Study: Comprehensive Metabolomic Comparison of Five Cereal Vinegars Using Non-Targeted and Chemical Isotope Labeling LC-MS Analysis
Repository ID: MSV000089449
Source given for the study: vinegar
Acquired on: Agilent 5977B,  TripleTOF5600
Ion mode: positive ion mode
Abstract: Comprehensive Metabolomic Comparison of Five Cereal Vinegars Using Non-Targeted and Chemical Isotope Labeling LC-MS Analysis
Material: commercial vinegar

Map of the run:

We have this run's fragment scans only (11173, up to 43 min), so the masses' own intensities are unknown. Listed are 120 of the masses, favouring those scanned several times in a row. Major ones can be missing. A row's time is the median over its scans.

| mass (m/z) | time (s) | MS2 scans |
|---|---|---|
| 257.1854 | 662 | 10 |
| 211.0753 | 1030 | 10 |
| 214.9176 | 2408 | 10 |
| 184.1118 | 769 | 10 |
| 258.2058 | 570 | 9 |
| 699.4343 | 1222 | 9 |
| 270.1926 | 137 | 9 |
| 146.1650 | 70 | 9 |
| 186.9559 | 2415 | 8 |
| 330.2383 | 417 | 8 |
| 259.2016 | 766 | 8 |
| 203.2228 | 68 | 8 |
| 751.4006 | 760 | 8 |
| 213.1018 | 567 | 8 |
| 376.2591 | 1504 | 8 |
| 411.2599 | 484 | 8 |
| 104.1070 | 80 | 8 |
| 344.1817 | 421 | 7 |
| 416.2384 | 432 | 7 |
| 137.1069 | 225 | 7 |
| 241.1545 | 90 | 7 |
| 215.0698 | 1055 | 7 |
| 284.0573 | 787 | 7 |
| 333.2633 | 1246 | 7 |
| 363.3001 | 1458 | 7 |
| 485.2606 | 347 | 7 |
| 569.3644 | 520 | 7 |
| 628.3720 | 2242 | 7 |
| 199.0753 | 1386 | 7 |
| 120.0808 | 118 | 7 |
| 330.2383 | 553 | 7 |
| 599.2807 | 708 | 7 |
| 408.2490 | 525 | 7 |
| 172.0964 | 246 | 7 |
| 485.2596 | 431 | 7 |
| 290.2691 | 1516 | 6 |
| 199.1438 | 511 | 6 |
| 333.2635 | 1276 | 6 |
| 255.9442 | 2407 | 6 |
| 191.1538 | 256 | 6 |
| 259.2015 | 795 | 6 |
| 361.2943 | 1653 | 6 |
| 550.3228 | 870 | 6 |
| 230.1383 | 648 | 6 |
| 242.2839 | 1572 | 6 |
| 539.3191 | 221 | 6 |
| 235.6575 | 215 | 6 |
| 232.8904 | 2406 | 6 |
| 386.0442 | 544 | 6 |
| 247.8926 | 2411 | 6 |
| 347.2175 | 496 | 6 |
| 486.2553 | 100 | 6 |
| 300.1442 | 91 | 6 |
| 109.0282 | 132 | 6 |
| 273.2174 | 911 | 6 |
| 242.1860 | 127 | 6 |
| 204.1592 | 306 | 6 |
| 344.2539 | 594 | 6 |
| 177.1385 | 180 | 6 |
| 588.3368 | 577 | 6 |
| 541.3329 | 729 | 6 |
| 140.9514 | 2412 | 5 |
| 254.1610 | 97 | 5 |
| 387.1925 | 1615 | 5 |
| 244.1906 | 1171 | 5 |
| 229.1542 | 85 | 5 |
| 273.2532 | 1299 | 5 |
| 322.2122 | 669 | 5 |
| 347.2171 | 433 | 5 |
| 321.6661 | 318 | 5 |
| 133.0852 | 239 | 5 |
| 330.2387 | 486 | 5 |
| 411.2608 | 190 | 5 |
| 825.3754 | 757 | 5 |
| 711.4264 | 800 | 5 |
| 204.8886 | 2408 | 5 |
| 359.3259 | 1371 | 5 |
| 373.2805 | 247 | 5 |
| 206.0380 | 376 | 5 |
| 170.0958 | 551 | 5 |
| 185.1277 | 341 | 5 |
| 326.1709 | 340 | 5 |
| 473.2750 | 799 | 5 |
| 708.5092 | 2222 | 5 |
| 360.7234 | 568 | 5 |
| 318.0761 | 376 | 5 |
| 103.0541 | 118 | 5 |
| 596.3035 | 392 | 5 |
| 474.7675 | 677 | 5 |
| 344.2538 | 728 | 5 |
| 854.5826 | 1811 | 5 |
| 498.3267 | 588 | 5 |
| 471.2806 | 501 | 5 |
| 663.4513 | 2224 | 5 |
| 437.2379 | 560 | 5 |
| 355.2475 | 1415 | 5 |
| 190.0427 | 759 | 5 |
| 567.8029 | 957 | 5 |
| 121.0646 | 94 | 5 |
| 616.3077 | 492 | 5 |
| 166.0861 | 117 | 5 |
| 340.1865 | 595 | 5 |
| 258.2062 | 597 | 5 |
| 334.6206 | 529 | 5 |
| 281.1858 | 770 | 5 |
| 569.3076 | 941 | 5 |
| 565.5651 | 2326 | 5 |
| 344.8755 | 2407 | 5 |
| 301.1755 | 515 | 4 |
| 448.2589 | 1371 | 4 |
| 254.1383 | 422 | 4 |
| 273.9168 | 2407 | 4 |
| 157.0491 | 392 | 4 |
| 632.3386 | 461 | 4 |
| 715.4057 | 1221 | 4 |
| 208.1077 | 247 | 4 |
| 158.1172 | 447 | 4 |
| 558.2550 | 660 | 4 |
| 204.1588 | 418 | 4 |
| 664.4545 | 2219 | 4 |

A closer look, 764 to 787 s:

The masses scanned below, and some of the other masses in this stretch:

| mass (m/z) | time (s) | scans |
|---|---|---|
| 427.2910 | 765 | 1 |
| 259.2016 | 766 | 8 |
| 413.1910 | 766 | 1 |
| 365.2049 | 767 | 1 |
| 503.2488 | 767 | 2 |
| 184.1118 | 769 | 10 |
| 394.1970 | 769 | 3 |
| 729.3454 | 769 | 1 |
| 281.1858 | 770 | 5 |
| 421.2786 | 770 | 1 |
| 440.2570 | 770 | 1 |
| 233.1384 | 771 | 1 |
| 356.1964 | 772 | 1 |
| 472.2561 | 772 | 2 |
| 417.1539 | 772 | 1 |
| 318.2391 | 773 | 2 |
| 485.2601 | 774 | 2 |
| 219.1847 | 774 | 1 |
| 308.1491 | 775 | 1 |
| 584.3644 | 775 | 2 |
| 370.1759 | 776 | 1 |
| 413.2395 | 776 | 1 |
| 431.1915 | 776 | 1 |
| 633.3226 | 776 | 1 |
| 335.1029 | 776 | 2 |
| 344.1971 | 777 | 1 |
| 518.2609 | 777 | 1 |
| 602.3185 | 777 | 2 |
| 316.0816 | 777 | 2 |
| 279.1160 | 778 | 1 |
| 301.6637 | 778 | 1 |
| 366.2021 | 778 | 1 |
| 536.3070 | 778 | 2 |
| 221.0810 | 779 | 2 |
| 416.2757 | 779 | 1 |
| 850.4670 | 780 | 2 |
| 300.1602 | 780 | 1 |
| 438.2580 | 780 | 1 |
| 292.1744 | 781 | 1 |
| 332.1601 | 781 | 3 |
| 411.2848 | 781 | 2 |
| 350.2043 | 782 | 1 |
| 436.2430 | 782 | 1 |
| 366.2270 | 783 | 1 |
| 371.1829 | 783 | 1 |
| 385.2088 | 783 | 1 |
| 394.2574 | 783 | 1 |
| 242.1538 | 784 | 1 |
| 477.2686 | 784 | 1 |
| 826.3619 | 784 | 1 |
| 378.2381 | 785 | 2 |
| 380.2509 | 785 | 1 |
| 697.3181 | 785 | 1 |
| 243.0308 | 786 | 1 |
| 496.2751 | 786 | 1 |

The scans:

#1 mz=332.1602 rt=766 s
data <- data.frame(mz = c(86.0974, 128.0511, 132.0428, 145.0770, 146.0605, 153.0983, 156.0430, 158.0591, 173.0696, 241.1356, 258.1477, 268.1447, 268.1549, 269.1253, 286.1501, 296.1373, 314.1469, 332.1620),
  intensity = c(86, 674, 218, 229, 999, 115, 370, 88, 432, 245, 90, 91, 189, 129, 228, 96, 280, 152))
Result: Ion C17H22N3O4+, likely [M+H]+ of C17H21N3O4; structure open. (p = 0.92).
Fragment ions:
  86.0974: C5H12N+
  145.0770: C9H9N2+
  146.0605: C9H8NO+
  156.0430: C7H8O4+•
  158.0591: C10H8NO+
  241.1356: C15H17N2O+ loss of C2H5NO3
  258.1477: C16H20NO2+ loss of CH2N2O2
  268.1447: C16H18N3O+ loss of CH2O2 + H2O
  332.1620: C17H22N3O4+ precursor

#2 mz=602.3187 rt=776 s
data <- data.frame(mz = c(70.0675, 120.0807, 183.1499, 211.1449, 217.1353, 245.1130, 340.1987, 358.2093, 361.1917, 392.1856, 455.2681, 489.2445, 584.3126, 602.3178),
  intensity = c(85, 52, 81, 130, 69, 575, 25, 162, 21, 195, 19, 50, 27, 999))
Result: Ion C30H44N5O8+, likely [M+H]+ of C30H43N5O8; structure open. (p = 0.99).
Fragment ions:
  120.0807: C8H10N+
  183.1499: C10H19N2O+
  211.1449: C11H19N2O2+
  217.1353: C13H17N2O+
  245.1130: C10H17N2O5+
  358.2093: C15H28N5O5+
  392.1856: C24H26NO4+
  584.3126: C30H42N5O7+ loss of H2O
  602.3178: C30H44N5O8+ precursor

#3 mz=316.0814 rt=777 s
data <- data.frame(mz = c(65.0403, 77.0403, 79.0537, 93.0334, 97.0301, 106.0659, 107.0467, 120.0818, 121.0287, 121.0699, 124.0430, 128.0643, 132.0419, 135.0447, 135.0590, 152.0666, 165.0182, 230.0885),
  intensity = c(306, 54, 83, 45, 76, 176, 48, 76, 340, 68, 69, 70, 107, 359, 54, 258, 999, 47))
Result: Ion C16H14NO6+, likely [M+H]+ of C16H13NO6; structure open. (p = 0.84).
Fragment ions:
  79.0537: C6H7+
  93.0334: C6H5O+
  106.0659: C7H8N+
  120.0818: C8H10N+
  121.0287: C7H5O2+
  135.0447: C8H7O2+
  165.0182: C8H5O4+

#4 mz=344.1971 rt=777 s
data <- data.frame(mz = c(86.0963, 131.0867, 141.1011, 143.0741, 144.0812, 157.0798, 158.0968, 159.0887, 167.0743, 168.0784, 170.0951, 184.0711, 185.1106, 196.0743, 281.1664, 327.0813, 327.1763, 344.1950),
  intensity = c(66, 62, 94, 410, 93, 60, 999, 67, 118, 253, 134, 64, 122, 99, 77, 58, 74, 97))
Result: Ion C19H26N3O3+, likely [M+H]+ of C19H25N3O3; structure open. (p = 0.97).
Fragment ions:
  86.0963: C5H12N+
  131.0867: C10H11+
  143.0741: C10H9N+•
  144.0812: C10H10N+
  158.0968: C11H12N+
  167.0743: C12H9N+•
  168.0784: C9H12O3+•
  184.0711: C7H10N3O3+
  281.1664: C18H21N2O+ loss of CH5NO2
  344.1950: C19H26N3O3+ precursor
Chance of each structure for C19H25N3O3 [M+H]+:
  CC(C)CC(NC(=O)C1Cc2c([nH]c3ccccc23)C(C)N1)C(=O)O (in silico) 0.08
  CCC(C)C(NC(=O)C1Cc2c([nH]c3ccccc23)C(C)N1)C(=O)O (in silico) 0.05
  not listed 0.87

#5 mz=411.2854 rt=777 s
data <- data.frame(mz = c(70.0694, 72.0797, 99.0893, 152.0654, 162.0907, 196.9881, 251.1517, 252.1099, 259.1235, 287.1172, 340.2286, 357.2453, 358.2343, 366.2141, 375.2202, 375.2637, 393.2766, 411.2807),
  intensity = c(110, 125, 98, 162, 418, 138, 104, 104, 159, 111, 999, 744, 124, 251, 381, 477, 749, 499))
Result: Tentative composition C22H39N2O5+. A better scan would help confirm this. (p = 0.74).
Fragment ions:
  72.0797: C4H10N+
  162.0907: C10H12NO+
  251.1517: C14H21NO3+•
  252.1099: C12H16N2O4+•
  340.2286: C22H30NO2+
  375.2637: C22H35N2O3+ loss of 2 H2O
  393.2766: C22H37N2O4+ loss of H2O

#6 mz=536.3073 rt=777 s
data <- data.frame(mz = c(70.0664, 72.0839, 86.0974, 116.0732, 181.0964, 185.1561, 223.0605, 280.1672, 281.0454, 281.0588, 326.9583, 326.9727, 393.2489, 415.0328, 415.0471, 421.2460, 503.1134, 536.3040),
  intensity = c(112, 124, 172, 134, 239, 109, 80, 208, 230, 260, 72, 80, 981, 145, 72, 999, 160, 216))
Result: Ion C26H42N5O7+, likely [M+H]+ of C26H41N5O7; structure open. (p = 0.83).
Fragment ions:
  70.0664: C4H8N+
  86.0974: C5H12N+
  181.0964: C9H13N2O2+
  393.2489: C20H33N4O4+
  421.2460: C21H33N4O5+
  536.3040: C26H42N5O7+ precursor
Chance of each structure for C26H41N5O7 [M+H]+:
  CCC(C)C(NC(=O)C(NC(=O)C1CCCN1C(=O)C1CCC(=O)N1)C(C)C)C(=O)N1CCCC1C(=O)O (in silico) 0.11
  not listed 0.89

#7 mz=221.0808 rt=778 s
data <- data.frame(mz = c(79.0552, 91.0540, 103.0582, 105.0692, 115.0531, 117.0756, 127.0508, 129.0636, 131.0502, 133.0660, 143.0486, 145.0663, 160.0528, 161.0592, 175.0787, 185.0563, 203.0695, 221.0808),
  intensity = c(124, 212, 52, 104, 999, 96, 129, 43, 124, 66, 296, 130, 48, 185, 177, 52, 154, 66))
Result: Low-mass fragments fit 91.0540 C7H7+, 79.0552 C6H7+. Commonly read as 91.0540 (benzyl or tropylium), though other structures fit.

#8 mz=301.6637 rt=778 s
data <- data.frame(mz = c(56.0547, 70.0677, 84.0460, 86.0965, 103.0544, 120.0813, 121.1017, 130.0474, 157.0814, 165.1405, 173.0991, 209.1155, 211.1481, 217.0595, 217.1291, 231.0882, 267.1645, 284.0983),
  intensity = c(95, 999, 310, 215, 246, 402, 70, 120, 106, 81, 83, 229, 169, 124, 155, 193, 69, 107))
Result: Low-mass fragments fit 86.0965 C5H12N+. Commonly read as 86.0965 (leucine or isoleucine immonium), though other structures fit.

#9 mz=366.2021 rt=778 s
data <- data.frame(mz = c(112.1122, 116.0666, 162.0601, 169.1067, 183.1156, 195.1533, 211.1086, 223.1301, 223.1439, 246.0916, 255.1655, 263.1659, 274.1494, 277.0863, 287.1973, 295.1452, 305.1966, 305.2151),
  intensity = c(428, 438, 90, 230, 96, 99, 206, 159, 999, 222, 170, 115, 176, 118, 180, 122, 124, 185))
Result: Tentative composition C18H28N3O5+. (p = 0.50).
Fragment ions:
  112.1122: C7H14N+
  211.1086: C10H15N2O3+
  223.1301: C8H19N2O5+
  223.1439: C12H19N2O2+
  263.1659: C16H23O3+
  295.1452: C18H19N2O2+
Chance of each structure for C18H27N3O5 [M+H]+:
  CCC(C)(C)CC(NC(=O)Oc1cc[nH]c1)C(=O)NC1C(=O)COC1C 0.05
  C#CC1CCOC1C(=O)NCCCCC(N)C(=O)N1CCCC1C(=O)O (in silico) 0.03
  CC1CC(C)(C)CC2(C1)NC(=O)N(CC(=O)OCC(=O)NC1CC1)C2=O 0.03
  not listed 0.89

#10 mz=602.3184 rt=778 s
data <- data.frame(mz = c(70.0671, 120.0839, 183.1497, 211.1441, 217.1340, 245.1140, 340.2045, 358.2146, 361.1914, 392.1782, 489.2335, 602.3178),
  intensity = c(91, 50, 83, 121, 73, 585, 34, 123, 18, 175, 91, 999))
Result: Ion C30H44N5O8+, likely [M+H]+ of C30H43N5O8; structure open. (p = 1.00).
Fragment ions:
  183.1497: C10H19N2O+
  211.1441: C11H19N2O2+
  217.1340: C13H17N2O+
  245.1140: C10H17N2O5+
  392.1782: C14H26N5O8+
  489.2335: C24H33N4O7+
  602.3178: C30H44N5O8+ precursor

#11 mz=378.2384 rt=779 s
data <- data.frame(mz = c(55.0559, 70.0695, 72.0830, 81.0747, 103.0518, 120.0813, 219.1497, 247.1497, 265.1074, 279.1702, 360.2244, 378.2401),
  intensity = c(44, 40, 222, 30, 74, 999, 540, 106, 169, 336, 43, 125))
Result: Ion C20H32N3O4+, likely [M+H]+ of C20H31N3O4; structure open. (p = 0.97).
Fragment ions:
  120.0813: C8H10N+
  219.1497: C13H19N2O+
  247.1497: C19H19+
  265.1074: C12H15N3O4+•
  279.1702: C15H23N2O3+ loss of C5H9NO
  378.2401: C20H32N3O4+ precursor

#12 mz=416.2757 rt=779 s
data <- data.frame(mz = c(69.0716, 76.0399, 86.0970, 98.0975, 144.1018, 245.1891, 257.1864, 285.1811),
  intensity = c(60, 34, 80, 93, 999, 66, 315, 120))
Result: Tentative composition C20H38N3O6+. (p = 0.69).
Fragment ions:
  86.0970: C5H12N+
  98.0975: C6H12N+
  144.1018: C7H14NO2+
  245.1891: C17H25O+
  257.1864: C13H25N2O3+
  285.1811: C14H25N2O4+

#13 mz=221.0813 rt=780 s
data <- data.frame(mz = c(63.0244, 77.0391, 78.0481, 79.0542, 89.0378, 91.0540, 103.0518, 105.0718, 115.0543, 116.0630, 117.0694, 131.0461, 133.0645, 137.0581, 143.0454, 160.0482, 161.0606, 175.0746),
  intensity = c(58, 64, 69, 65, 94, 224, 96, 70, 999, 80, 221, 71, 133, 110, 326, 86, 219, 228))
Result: Ion C12H13O4+, likely [M+H]+ of C12H12O4; structure open. (p = 0.86).
Fragment ions:
  77.0391: C6H5+
  79.0542: C6H7+
  89.0378: C7H5+
  91.0540: C7H7+
  115.0543: C9H7+
  117.0694: C9H9+
  133.0645: C9H9O+ loss of C3H4O3
  161.0606: C10H9O2+ loss of C2H4O2
  175.0746: C11H11O2+ loss of CH2O2

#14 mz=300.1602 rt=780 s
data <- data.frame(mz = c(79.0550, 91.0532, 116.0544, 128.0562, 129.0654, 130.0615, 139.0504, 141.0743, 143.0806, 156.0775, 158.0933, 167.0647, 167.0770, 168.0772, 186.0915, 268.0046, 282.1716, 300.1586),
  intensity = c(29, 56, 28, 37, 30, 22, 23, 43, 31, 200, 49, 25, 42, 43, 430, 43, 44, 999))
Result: Tentative composition C18H22NO3+. (p = 0.51).
Fragment ions:
  79.0550: C6H7+
  91.0532: C7H7+
  186.0915: C12H12NO+
  300.1586: C18H22NO3+ precursor

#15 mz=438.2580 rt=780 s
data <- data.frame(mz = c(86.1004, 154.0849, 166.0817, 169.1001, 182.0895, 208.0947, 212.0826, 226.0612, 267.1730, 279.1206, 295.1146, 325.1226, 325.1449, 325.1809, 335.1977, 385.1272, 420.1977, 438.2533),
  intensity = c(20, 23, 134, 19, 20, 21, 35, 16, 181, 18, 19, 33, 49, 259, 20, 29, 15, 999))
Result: Tentative formulas, best first: C22H36N3O6+, score 0.08.

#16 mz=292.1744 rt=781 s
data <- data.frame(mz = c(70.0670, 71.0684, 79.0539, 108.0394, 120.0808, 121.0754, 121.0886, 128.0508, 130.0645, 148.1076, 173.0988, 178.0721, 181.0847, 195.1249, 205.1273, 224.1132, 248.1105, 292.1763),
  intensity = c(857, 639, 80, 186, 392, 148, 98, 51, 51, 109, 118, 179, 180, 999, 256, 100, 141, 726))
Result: Mass differences fit C5H8 to 224.1132. Low-mass fragments fit 148.1076 C5H14N3O2+, 120.0808 C8H10N+, 79.0539 C6H7+. Commonly read as 120.0808 (phenylalanine immonium), though other structures fit.

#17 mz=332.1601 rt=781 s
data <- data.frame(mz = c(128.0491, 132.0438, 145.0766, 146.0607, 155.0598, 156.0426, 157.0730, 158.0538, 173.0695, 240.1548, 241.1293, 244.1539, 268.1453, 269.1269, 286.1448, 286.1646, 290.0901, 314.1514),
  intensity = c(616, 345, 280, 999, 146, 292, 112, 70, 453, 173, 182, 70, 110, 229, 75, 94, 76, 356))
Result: Ion C17H22N3O4+, likely [M+H]+ of C17H21N3O4; structure open. (p = 0.91).
Fragment ions:
  128.0491: C9H6N+
  132.0438: C8H6NO+
  145.0766: C9H9N2+
  146.0607: C9H8NO+
  155.0598: C10H7N2+
  156.0426: C7H8O4+•
  268.1453: C16H18N3O+ loss of CH2O2 + H2O
  269.1269: C16H17N2O2+ loss of CH5NO2
  314.1514: C17H20N3O3+ loss of H2O

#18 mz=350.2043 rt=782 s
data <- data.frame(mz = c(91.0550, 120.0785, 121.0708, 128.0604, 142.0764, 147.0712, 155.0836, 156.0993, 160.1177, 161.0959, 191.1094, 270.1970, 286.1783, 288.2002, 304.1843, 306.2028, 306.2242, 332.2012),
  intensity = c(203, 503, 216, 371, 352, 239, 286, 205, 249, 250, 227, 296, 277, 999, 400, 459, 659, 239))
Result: Tentative composition C20H29O5+. What was isolated is the M+1 isotope of that ion.

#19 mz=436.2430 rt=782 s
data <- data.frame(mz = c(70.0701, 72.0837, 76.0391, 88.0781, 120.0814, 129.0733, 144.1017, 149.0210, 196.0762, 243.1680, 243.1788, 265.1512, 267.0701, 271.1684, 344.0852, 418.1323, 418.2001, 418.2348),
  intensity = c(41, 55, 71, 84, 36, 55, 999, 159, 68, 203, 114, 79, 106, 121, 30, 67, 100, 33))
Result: Tentative composition C22H34N3O6+. (p = 0.65).
Fragment ions:
  76.0391: C2H6NO2+
  144.1017: C7H14NO2+
  196.0762: C13H10NO+

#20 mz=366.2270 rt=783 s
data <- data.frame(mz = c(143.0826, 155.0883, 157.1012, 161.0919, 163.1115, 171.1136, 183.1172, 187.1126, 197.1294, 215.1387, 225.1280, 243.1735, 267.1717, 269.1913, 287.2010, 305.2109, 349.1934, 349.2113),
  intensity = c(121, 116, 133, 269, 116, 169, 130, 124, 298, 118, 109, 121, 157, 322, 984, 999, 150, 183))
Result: Ion formula C20H32NO5+; adduct and structure open. (p = 0.92).
Fragment ions:
  157.1012: C12H13+
  163.1115: C11H15O+
  183.1172: C14H15+
  187.1126: C13H15O+
  243.1735: C17H23O+
  269.1913: C19H25O+
  287.2010: C19H27O2+ loss of CH5NO3
  305.2109: C19H29O3+ loss of CH3NO2

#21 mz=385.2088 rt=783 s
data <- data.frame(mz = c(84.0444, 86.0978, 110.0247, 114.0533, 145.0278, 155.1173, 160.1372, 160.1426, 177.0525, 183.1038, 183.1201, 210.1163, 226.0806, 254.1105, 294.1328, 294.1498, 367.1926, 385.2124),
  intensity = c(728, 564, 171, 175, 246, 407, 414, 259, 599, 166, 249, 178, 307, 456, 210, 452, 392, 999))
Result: Low-mass fragments fit 110.0247 C5H4NO2+, 84.0444 C4H6NO+. Commonly read as 84.0444 (glutamate or glutamine fragment), though other structures fit.

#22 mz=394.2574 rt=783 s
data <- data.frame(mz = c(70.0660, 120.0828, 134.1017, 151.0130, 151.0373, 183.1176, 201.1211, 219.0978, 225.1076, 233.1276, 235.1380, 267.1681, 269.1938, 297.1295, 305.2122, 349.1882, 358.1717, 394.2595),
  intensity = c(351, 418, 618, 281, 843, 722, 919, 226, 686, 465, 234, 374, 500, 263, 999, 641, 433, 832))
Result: Tentative composition C22H36NO5+. Another ion of the same compound would help confirm this.

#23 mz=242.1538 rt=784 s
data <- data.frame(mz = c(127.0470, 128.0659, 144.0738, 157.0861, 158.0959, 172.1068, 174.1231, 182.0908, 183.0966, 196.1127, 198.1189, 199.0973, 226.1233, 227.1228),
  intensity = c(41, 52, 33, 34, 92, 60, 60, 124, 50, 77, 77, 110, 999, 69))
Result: Tentative formulas, best first: C16H20NO+, score 0.76. Top candidate: [M+H]+ of C16H19NO. If C16H20NO+: fragment formulas: 226.1233 C15H16NO+, 196.1127 C14H14N+, 158.0959 C11H12N+.

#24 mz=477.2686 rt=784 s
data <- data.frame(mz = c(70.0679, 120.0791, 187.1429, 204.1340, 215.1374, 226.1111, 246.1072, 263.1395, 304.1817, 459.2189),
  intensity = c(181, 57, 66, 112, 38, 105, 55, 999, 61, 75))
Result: Ion C24H37N4O6+, likely [M+H]+ of C24H36N4O6; structure open. (p = 0.95).
Fragment ions:
  187.1429: C9H19N2O2+
  204.1340: C8H18N3O3+
  226.1111: C14H14N2O+•
  246.1072: C9H16N3O5+
  263.1395: C14H19N2O3+
Chance of each structure for C24H36N4O6 [M+H]+:
  CCC(C)C(NC(=O)C(N)C(C)O)C(=O)N1CCCC1C(=O)NC(Cc1ccccc1)C(=O)O (in silico) 0.07
  CCC(C)C(N)C(=O)NC(C(=O)N1CCCC1C(=O)NC(Cc1ccccc1)C(=O)O)C(C)O (in silico) 0.03
  not listed 0.90

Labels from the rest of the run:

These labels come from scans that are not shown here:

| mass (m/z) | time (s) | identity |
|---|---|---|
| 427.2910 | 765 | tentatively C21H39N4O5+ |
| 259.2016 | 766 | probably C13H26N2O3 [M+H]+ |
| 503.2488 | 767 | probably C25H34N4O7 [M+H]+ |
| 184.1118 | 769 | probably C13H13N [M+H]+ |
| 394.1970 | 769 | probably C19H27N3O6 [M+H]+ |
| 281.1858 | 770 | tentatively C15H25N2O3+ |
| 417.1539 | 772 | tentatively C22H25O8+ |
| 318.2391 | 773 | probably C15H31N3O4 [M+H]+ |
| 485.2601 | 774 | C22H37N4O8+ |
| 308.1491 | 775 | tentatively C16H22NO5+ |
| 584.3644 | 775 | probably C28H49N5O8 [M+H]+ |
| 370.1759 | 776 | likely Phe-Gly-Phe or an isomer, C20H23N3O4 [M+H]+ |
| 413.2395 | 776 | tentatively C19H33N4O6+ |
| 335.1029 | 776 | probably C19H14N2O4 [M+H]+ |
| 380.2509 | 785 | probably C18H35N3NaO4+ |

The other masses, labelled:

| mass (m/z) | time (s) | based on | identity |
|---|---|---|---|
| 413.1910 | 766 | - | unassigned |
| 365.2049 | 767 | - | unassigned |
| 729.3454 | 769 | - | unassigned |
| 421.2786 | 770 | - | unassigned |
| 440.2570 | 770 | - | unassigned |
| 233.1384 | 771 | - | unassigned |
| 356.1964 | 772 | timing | probably [M+K]+ of the molecule that gives 318.2391 (C15H31N3O4) |
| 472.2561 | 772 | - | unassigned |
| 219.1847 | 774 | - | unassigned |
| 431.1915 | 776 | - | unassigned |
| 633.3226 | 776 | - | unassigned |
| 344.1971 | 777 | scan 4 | probably C19H25N3O3 [M+H]+ |
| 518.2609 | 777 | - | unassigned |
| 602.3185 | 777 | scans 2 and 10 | probably C30H43N5O8 [M+H]+ |
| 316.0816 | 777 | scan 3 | probably C16H13NO6 [M+H]+ |
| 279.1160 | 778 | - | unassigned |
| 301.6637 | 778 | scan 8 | unassigned |
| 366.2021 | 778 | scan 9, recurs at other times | tentatively C18H28N3O5+ (perhaps background, or a peak's tail) |
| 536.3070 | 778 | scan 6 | probably C26H41N5O7 [M+H]+ |
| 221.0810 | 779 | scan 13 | probably C12H12O4 [M+H]+ |
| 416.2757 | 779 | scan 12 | tentatively C20H38N3O6+ |
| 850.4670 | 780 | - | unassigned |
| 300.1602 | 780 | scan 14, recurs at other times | tentatively C18H22NO3+ (perhaps background, or a peak's tail) |
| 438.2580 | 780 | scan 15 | unassigned |
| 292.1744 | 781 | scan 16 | unassigned |
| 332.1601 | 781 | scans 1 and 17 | probably C17H21N3O4 [M+H]+ |
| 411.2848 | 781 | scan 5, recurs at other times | tentatively C22H39N2O5+ (perhaps background, or a peak's tail) |
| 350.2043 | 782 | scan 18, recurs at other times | perhaps an isotope peak of C20H29O5+ (perhaps background, or a peak's tail) |
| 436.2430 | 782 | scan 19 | tentatively C22H34N3O6+ |
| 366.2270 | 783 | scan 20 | C20H32NO5+ |
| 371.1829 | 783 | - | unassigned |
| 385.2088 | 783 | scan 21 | unassigned |
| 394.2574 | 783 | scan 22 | tentatively C22H36NO5+ |
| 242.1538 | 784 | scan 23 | unassigned |
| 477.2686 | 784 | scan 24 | probably C24H36N4O6 [M+H]+ |
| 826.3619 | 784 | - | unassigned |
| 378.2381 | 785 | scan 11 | probably C20H31N3O4 [M+H]+ |
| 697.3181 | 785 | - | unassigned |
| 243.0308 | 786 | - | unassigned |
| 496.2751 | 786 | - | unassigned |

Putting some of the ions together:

- At 773 s, 2 masses probably come from one molecule, C15H31N3O4: 318.2391 [M+H]+ and 356.1964 [M+K]+.